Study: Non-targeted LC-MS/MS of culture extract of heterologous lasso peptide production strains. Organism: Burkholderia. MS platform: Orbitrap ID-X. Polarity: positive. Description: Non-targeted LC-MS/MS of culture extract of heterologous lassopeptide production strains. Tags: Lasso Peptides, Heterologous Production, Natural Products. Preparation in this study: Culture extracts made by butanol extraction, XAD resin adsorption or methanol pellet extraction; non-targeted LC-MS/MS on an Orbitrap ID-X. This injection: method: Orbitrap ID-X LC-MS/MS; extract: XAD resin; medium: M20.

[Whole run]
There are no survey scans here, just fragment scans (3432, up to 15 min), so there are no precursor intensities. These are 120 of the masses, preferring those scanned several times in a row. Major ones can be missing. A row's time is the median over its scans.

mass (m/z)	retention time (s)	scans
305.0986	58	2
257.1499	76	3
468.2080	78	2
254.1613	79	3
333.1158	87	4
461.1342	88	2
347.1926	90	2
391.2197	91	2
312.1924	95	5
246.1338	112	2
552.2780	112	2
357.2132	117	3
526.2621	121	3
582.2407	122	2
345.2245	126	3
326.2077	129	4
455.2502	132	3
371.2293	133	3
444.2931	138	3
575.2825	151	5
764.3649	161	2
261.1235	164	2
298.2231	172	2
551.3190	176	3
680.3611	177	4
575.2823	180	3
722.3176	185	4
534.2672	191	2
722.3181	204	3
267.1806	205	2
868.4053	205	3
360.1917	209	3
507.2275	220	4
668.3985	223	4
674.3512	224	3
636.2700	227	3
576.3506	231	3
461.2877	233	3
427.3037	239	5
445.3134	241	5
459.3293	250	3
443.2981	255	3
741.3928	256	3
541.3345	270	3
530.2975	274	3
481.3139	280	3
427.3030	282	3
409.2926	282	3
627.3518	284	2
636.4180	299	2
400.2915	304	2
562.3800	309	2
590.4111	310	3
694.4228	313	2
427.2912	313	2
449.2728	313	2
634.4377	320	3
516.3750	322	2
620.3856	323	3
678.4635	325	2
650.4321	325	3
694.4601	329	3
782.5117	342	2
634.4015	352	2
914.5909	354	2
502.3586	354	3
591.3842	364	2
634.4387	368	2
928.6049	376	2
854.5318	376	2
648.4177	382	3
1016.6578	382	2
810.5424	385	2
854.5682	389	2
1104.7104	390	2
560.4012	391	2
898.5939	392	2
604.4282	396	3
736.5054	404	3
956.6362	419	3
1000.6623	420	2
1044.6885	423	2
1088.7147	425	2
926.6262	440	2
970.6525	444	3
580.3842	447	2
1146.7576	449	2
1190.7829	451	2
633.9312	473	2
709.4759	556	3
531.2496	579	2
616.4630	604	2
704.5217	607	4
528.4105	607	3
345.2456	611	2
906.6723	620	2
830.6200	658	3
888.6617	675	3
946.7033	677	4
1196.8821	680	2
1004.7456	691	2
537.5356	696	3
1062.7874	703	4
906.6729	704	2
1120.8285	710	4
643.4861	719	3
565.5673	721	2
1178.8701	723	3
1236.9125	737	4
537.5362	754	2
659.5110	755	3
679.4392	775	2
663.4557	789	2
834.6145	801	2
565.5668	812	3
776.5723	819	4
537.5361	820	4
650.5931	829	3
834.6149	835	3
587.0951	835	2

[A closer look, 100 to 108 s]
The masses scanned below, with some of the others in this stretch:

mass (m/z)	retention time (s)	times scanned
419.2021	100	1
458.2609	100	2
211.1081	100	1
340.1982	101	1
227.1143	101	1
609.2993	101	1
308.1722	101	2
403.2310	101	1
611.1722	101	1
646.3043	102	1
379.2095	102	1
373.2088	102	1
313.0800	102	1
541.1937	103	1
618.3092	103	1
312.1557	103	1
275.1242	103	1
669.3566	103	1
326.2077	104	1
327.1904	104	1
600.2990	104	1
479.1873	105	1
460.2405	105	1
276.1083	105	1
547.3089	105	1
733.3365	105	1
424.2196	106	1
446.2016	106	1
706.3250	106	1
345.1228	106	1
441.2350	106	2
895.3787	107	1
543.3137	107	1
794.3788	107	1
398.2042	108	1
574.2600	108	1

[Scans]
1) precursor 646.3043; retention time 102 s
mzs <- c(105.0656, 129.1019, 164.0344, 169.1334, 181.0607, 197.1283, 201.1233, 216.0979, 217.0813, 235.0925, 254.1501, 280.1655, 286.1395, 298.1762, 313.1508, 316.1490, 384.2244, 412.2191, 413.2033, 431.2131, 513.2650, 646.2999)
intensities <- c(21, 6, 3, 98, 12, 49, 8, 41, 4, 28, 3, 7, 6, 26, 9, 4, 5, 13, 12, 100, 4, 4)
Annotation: Small ions: 169.1334 C9H17N2O+, 105.0656 C3H9N2O2+.

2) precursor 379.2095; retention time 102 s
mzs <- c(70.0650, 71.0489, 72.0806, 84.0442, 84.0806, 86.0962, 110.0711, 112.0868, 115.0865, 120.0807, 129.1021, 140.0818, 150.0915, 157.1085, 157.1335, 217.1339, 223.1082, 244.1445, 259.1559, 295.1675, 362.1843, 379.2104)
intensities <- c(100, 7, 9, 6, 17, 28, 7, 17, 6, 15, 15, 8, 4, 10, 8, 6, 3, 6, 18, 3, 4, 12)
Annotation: [M+H]+ of C17H26N6O4; a weak lead is Arg-Phe-Gly, NC(N)=NCCCC(N)C(=O)NC(Cc1ccccc1)C(=O)NCC(=O)O or something close to it.
Peaks:
- 70.0650: C4H8N+
- 71.0489: C4H7O+
- 72.0806: C4H10N+
- 84.0442: C4H6NO+
- 84.0806: C5H10N+
- 86.0962: C5H12N+
- 110.0711: C5H8N3+
- 112.0868: C5H10N3+
- 115.0865: C5H11N2O+
- 120.0807: C8H10N+
- 129.1021: C6H13N2O+
- 140.0818: C6H10N3O+
- 150.0915: C9H12NO+
- 157.1085: C6H13N4O+
- 157.1335: C8H17N2O+
- 217.1339: C13H17N2O+ loss of C4H10N4O3
- 244.1445: C14H18N3O+ loss of C3H9N3O3
- 259.1559: C14H19N4O+ loss of C3H8N2O3
- 379.2104: precursor
Possible structures for C17H26N6O4 [M+H]+ (probability):
- Arg-Phe-Gly, NC(N)=NCCCC(N)C(=O)NC(Cc1ccccc1)C(=O)NCC(=O)O, p=0.27
- not listed, p=0.73

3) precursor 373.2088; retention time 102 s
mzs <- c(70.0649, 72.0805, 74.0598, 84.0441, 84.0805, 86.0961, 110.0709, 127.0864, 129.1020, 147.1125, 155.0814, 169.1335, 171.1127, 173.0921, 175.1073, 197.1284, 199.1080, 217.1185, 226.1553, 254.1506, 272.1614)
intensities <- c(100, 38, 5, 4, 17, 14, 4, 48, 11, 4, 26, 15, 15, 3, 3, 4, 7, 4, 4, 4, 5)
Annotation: Likely formula C16H28N4O6 ([M+H]+, ion C16H29N4O6+).
Peaks:
- 70.0649: C4H8N+
- 72.0805: C4H10N+
- 74.0598: C3H8NO+
- 84.0805: C5H10N+
- 86.0961: C5H12N+
- 127.0864: C6H11N2O+
- 129.1020: C6H13N2O+
- 155.0814: C7H11N2O2+
- 169.1335: C9H17N2O+
- 171.1127: C8H15N2O2+
- 197.1284: C10H17N2O2+ loss of C6H12N2O4
- 199.1080: C9H15N2O3+ loss of C7H14N2O3

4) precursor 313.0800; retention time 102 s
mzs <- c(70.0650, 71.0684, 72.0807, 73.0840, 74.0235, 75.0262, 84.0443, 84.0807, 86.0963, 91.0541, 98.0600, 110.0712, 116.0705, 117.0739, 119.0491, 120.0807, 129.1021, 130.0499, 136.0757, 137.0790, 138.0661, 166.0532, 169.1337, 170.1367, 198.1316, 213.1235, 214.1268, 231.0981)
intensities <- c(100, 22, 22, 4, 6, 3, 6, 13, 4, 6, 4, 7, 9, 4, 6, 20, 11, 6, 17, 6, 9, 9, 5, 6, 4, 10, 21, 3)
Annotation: Ion formula probably C11H18KN2O6+. Another ion of the same compound would help confirm this.
Peaks:
- 70.0650: C4H8N+
- 72.0807: C4H10N+
- 74.0235: C2H4NO2+
- 84.0443: C4H6NO+
- 84.0807: C5H10N+
- 91.0541: C7H7+
- 116.0705: C5H10NO2+ loss of C6H8KNO4
- 119.0491: C8H7O+
- 120.0807: C8H10N+ loss of C3H8KNO6
- 129.1021: C6H13N2O+ loss of C5H5KO5
- 130.0499: C5H8NO3+ loss of C6H10KNO3
- 136.0757: C8H10NO+ loss of C3H8KNO5
- 169.1337: C9H17N2O+ loss of C2HKO5
- 213.1235: C10H17N2O3+ loss of CHKO3

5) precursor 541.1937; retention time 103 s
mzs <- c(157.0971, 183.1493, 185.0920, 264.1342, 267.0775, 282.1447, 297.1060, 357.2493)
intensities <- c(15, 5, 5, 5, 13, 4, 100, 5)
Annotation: Small ions: 157.0971 C7H13N2O2+. Formula candidates: C26H29N4O9+, score 0.09.

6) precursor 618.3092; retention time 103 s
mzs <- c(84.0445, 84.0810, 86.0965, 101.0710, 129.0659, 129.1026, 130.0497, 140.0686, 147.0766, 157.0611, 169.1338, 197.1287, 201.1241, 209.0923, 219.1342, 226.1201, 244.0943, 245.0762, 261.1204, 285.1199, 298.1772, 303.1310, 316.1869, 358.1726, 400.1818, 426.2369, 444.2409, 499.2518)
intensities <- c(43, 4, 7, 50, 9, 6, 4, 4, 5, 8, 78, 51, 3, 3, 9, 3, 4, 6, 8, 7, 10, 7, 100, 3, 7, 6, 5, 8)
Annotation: Ion formula probably C25H44N7O11+. Another ion of the same compound would help confirm this.
Peaks:
- 84.0445: C4H6NO+
- 86.0965: C5H12N+
- 101.0710: C4H9N2O+
- 129.0659: C5H9N2O2+
- 129.1026: C6H13N2O+
- 147.0766: C5H11N2O3+
- 157.0611: C6H9N2O3+
- 169.1338: C9H17N2O+
- 197.1287: C10H17N2O2+
- 245.0762: C9H13N2O6+
- 285.1199: C11H17N4O5+
- 444.2409: C14H34N7O9+ loss of C11H10O2
- 499.2518: C21H35N6O8+ loss of C4H9NO3

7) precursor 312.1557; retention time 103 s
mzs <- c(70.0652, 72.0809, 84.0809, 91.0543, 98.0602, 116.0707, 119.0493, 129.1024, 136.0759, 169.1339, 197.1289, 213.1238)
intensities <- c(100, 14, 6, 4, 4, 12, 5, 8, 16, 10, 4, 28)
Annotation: Likely formula C14H21N3O5 ([M+H]+, ion C14H22N3O5+).
Peaks:
- 70.0652: C4H8N+
- 72.0809: C4H10N+
- 84.0809: C5H10N+
- 91.0543: C7H7+
- 98.0602: C5H8NO+
- 116.0707: C5H10NO2+ loss of C9H12N2O3
- 119.0493: C8H7O+ loss of C6H15N3O4
- 129.1024: C6H13N2O+ loss of C8H9NO4
- 136.0759: C8H10NO+ loss of C6H12N2O4
- 169.1339: C9H17N2O+ loss of C5H5NO4
- 197.1289: C10H17N2O2+ loss of C4H5NO3
- 213.1238: C10H17N2O3+ loss of C4H5NO2
Possible structures for C14H21N3O5 [M+H]+ (probability):
- CC(=O)NCC(=O)N1CCCC1C(=O)N1CCCC1C(=O)O (in silico), p=0.20
- not listed, p=0.80

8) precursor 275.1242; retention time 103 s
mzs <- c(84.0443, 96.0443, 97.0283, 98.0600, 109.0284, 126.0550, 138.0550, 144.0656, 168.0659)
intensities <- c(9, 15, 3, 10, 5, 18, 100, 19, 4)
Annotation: Ion formula C11H19N2O6+; adduct and structure open. Class: Organooxygen compounds.
Peaks:
- 84.0443: C4H6NO+ loss of C7H13NO5
- 96.0443: C5H6NO+ loss of C6H13NO5
- 98.0600: C5H8NO+ loss of C6H11NO5
- 109.0284: C6H5O2+ loss of C5H14N2O4
- 126.0550: C6H8NO2+ loss of C5H11NO4
- 138.0550: C7H8NO2+ loss of C4H11NO4
- 144.0656: C6H10NO3+ loss of C5H9NO3

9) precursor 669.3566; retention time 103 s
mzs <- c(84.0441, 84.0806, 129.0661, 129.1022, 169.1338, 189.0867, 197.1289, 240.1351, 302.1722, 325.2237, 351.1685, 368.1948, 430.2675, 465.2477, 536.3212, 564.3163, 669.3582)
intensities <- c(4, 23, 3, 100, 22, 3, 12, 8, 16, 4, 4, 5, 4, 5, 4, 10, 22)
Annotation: Likely formula C29H48N8O10 ([M+H]+, ion C29H49N8O10+).
Peaks:
- 84.0806: C5H10N+
- 129.1022: C6H13N2O+
- 169.1338: C9H17N2O+
- 197.1289: C10H17N2O2+
- 240.1351: C11H18N3O3+
- 564.3163: C26H42N7O7+ loss of C3H7NO3
- 669.3582: precursor
Possible structures for C29H48N8O10 [M+H]+ (probability):
- CC(C)C(NC(=O)C1CCCN1C(=O)C(CCCCN)NC(=O)C(CCC(N)=O)NC(=O)C1CCC(=O)N1)C(=O)NC(CO)C(=O)O (in silico), p=0.16
- not listed, p=0.84

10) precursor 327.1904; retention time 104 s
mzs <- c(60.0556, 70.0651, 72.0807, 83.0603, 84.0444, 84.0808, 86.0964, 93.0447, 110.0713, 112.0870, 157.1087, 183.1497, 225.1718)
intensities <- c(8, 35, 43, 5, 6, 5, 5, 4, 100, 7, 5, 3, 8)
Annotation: Small ions: 112.0870 C5H10N3+, 110.0713 C5H8N3+, 84.0444 C4H6NO+, 83.0603 C4H7N2+, 72.0807 C4H10N+, 70.0651 C4H8N+. Commonly read as 110.0713 (histidine immonium), 70.0651 (proline immonium), though other structures fit.

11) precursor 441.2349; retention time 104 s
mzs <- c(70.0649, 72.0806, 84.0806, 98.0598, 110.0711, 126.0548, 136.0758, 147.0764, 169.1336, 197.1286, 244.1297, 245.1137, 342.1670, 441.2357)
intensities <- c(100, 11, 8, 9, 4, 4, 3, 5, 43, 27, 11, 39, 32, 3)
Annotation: Likely formula C20H32N4O7 ([M+H]+, ion C20H33N4O7+).
Peaks:
- 70.0649: C4H8N+
- 72.0806: C4H10N+
- 84.0806: C5H10N+
- 98.0598: C5H8NO+
- 110.0711: C5H8N3+
- 126.0548: C6H8NO2+
- 147.0764: C5H11N2O3+
- 169.1336: C9H17N2O+
- 197.1286: C10H17N2O2+
- 244.1297: C10H18N3O4+ loss of C10H15NO3
- 245.1137: C10H17N2O5+ loss of C10H16N2O2
- 441.2357: precursor
Possible structures for C20H32N4O7 [M+H]+ (probability):
- CC(C)C(NC(=O)C1CCCN1)C(=O)N1CCCC1C(=O)NC(CCC(=O)O)C(=O)O (in silico), p=0.16
- CC(C)C(N)C(=O)N1CCCC1C(=O)N1CCCC1C(=O)NC(CCC(=O)O)C(=O)O (in silico), p=0.03
- not listed, p=0.81

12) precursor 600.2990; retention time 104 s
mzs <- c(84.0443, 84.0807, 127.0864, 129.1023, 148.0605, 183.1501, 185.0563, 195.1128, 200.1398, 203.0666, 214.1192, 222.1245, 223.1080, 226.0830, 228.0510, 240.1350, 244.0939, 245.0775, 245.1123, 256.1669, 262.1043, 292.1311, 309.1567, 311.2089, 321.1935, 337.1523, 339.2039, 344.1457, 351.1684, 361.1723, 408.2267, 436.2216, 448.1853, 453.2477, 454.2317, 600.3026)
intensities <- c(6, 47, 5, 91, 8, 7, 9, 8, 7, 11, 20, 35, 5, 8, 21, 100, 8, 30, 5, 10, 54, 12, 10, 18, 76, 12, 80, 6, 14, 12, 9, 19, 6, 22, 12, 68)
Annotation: Small ions: 148.0605 C5H10NO4+, 129.1023 C6H13N2O+, 127.0864 C6H11N2O+, 84.0807 C5H10N+, 84.0443 C4H6NO+. Commonly read as 84.0807 (lysine or pipecolate immonium), though other structures fit.

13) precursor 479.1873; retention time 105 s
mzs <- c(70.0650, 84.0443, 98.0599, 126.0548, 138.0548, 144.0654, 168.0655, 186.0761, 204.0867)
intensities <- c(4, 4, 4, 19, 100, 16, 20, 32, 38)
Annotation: Likely (NAG)(NAM)-None, CC(=O)NC1C(OC2C(CO)OC(O)C(NC(C)=O)C2OC(C)C(=O)O)OC(CO)C(O)C1O or a close isomer (C19H32N2O13, [M+H-H2O]+). Class: Organooxygen compounds.
Peaks:
- 126.0548: C6H8NO2+
- 138.0548: C7H8NO2+
- 144.0654: C6H10NO3+
- 168.0655: C8H10NO3+
- 186.0761: C8H12NO4+
- 204.0867: C8H14NO5+
Possible structures (probability):
- (NAG)(NAM)-None, CC(=O)NC1C(OC2C(CO)OC(O)C(NC(C)=O)C2OC(C)C(=O)O)OC(CO)C(O)C1O as [M+H-H2O]+, p=0.48
- (NAG)(anNAM)-None, CC(=O)NC1C(OC2C3COC(O3)C(NC(C)=O)C2OC(C)C(=O)O)OC(CO)C(O)C1O as [M+H]+, p=0.07
- beta-MurNAc-(1->4)-GlcpNAc, CC(=O)NC1C(O)OC(CO)C(OC2OC(CO)C(O)C(OC(C)C(=O)O)C2NC(C)=O)C1O as [M+H-H2O]+, p=0.07
- CC(=O)NC1C(OC(=O)C(C)OC2C(O)C(CO)OC(O)C2NC(C)=O)OC(CO)C(O)C1O as [M+H-H2O]+, p=0.03
- not listed, p=0.35

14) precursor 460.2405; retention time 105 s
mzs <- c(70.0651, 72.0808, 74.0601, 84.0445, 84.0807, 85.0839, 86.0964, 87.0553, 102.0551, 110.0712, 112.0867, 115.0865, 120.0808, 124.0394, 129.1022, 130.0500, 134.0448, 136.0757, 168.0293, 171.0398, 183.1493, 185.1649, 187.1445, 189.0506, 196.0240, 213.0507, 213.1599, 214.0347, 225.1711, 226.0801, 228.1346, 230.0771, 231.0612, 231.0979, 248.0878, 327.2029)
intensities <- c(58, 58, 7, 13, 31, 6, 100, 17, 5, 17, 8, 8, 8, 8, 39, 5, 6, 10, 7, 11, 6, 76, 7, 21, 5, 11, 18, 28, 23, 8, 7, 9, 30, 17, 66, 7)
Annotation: Likely formula C19H33N5O8 ([M+H]+, ion C19H34N5O8+). Class: Polypeptides.
Peaks:
- 70.0651: C4H8N+
- 72.0808: C4H10N+
- 74.0601: C3H8NO+
- 84.0445: C4H6NO+
- 84.0807: C5H10N+
- 86.0964: C5H12N+
- 87.0553: C3H7N2O+
- 102.0551: C4H8NO2+
- 110.0712: C5H8N3+
- 112.0867: C5H10N3+
- 115.0865: C5H11N2O+
- 120.0808: C8H10N+
- 124.0394: C6H6NO2+
- 129.1022: C6H13N2O+
- 130.0500: C5H8NO3+
- 134.0448: C4H8NO4+
- 136.0757: C8H10NO+
- 168.0293: C7H6NO4+
- 171.0398: C6H7N2O4+
- 183.1493: C10H19N2O+
- 185.1649: C10H21N2O+
- 187.1445: C9H19N2O2+
- 189.0506: C6H9N2O5+
- 196.0240: C8H6NO5+
- 213.0507: C8H9N2O5+
- 213.1599: C11H21N2O2+
- 214.0347: C8H8NO6+
- 225.1711: C11H21N4O+
- 228.1346: C10H18N3O3+
- 230.0771: C8H12N3O5+
- 231.0612: C8H11N2O6+
- 231.0979: C9H15N2O5+
- 248.0878: C8H14N3O6+
- 327.2029: C15H27N4O4+ loss of C4H7NO4

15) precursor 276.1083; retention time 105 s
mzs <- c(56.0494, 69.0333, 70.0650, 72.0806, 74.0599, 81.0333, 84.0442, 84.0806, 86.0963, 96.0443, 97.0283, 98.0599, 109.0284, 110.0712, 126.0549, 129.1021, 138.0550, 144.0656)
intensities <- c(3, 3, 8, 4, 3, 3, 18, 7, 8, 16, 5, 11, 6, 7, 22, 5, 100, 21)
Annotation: Ion formula C11H18NO7+; adduct and structure open. Class: Organooxygen compounds.
Peaks:
- 70.0650: C4H8N+
- 72.0806: C4H10N+
- 84.0442: C4H6NO+ loss of C7H12O6
- 84.0806: C5H10N+ loss of C6H8O7
- 86.0963: C5H12N+ loss of C6H6O7
- 96.0443: C5H6NO+ loss of C6H12O6
- 97.0283: C5H5O2+ loss of C6H13NO5
- 98.0599: C5H8NO+ loss of C6H10O6
- 109.0284: C6H5O2+ loss of C5H13NO5
- 126.0549: C6H8NO2+ loss of C5H10O5
- 138.0550: C7H8NO2+ loss of C4H10O5
- 144.0656: C6H10NO3+ loss of C5H8O4

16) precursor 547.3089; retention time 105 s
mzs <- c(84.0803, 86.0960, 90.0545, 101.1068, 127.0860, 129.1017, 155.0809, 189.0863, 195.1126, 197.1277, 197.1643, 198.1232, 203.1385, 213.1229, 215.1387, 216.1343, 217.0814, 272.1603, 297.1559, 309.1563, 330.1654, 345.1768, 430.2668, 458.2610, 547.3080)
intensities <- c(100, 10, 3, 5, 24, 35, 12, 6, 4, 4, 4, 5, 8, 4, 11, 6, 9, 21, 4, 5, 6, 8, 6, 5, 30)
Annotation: Small ions: 101.1068 C5H13N2+, 86.0960 C5H12N+, 84.0803 C5H10N+. Commonly read as 84.0803 (lysine or pipecolate immonium), though other structures fit. Formula candidates: C23H43N6O9+, score 0.10.

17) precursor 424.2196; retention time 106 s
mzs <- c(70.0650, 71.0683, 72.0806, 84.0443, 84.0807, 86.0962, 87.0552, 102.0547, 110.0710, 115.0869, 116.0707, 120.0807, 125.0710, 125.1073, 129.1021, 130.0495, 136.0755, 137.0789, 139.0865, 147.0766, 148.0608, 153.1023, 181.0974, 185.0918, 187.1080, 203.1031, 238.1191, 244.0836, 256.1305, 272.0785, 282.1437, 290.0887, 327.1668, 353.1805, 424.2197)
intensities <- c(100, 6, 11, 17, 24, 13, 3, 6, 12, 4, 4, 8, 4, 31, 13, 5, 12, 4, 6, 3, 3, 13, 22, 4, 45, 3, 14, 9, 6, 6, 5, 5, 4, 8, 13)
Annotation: Ion formula probably C19H30N5O6+.
Peaks:
- 70.0650: C4H8N+
- 72.0806: C4H10N+
- 84.0443: C4H6NO+
- 84.0807: C5H10N+
- 86.0962: C5H12N+
- 102.0547: C4H8NO2+
- 110.0710: C5H8N3+
- 120.0807: C8H10N+
- 125.0710: C6H9N2O+
- 125.1073: C7H13N2+
- 129.1021: C6H13N2O+
- 130.0495: C5H8NO3+
- 136.0755: C8H10NO+
- 139.0865: C7H11N2O+
- 153.1023: C8H13N2O+
- 181.0974: C9H13N2O2+
- 185.0918: C8H13N2O3+
- 187.1080: C8H15N2O3+
- 238.1191: C11H16N3O3+ loss of C8H14N2O3
- 282.1437: C13H20N3O4+ loss of C6H10N2O2
- 353.1805: C16H25N4O5+ loss of C3H5NO
- 424.2197: precursor

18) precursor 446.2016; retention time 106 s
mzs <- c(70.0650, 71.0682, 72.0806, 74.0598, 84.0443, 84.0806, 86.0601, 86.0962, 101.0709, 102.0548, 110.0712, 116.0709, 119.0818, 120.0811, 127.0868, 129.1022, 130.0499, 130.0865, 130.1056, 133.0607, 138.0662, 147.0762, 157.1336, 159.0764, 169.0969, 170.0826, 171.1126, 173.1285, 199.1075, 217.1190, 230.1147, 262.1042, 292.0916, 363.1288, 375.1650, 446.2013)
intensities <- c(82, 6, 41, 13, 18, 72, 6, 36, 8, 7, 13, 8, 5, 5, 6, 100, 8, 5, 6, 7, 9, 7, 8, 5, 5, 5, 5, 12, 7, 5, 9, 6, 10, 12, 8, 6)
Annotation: Small ions: 173.1285 C8H17N2O2+, 159.0764 C6H11N2O3+, 157.1336 C8H17N2O+, 147.0762 C5H11N2O3+, 138.0662 C6H8N3O+, 130.0499 C5H8NO3+, 129.1022 C6H13N2O+, 127.0868 C6H11N2O+, 120.0811 C8H10N+, 119.0818 C4H11N2O2+, 116.0709 C5H10NO2+, 110.0712 C5H8N3+, 102.0548 C4H8NO2+, 101.0709 C4H9N2O+, 86.0962 C5H12N+, 86.0601 C4H8NO+, 84.0806 C5H10N+, 84.0443 C4H6NO+, 74.0598 C3H8NO+, 72.0806 C4H10N+, 70.0650 C4H8N+. Commonly read as 86.0962 (leucine or isoleucine immonium), 84.0806 (lysine or pipecolate immonium), 84.0443 (glutamate or glutamine fragment), though other structures fit.

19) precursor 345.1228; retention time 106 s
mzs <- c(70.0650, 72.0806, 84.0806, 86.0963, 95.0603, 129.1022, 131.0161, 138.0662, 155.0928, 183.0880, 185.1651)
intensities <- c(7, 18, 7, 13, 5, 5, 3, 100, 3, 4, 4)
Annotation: Small ions: 138.0662 C6H8N3O+, 86.0963 C5H12N+, 84.0806 C5H10N+, 72.0806 C4H10N+, 70.0650 C4H8N+. Formula candidates: C13H21N4O5S+, score 0.18.

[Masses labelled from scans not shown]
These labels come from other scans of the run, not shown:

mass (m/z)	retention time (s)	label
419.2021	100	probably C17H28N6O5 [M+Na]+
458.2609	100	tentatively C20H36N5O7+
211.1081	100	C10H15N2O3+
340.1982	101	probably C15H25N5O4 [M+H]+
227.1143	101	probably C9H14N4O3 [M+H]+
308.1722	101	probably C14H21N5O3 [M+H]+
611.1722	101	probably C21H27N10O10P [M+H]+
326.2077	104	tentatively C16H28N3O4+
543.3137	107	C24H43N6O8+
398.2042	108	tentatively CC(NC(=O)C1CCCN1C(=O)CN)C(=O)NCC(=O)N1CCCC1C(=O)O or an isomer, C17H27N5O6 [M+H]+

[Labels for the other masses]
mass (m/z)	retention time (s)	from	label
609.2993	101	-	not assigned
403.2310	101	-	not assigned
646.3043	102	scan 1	not assigned
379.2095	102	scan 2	tentatively Arg-Phe-Gly or an isomer, C17H26N6O4 [M+H]+
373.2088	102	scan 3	probably C16H28N4O6 [M+H]+
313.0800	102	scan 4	tentatively C11H18KN2O6+
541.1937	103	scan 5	not assigned
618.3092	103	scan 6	tentatively C25H44N7O11+
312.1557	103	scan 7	probably C14H21N3O5 [M+H]+
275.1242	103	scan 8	C11H19N2O6+
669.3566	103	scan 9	probably C29H48N8O10 [M+H]+
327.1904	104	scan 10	not assigned
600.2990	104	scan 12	not assigned
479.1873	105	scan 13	likely (NAG)(NAM)-None or an isomer, C19H32N2O13 [M+H-H2O]+
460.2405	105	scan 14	probably C19H33N5O8 [M+H]+
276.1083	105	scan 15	C11H18NO7+
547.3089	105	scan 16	not assigned
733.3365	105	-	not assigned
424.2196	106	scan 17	tentatively C19H30N5O6+
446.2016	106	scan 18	not assigned
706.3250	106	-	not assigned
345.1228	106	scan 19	not assigned
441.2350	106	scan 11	probably C20H32N4O7 [M+H]+
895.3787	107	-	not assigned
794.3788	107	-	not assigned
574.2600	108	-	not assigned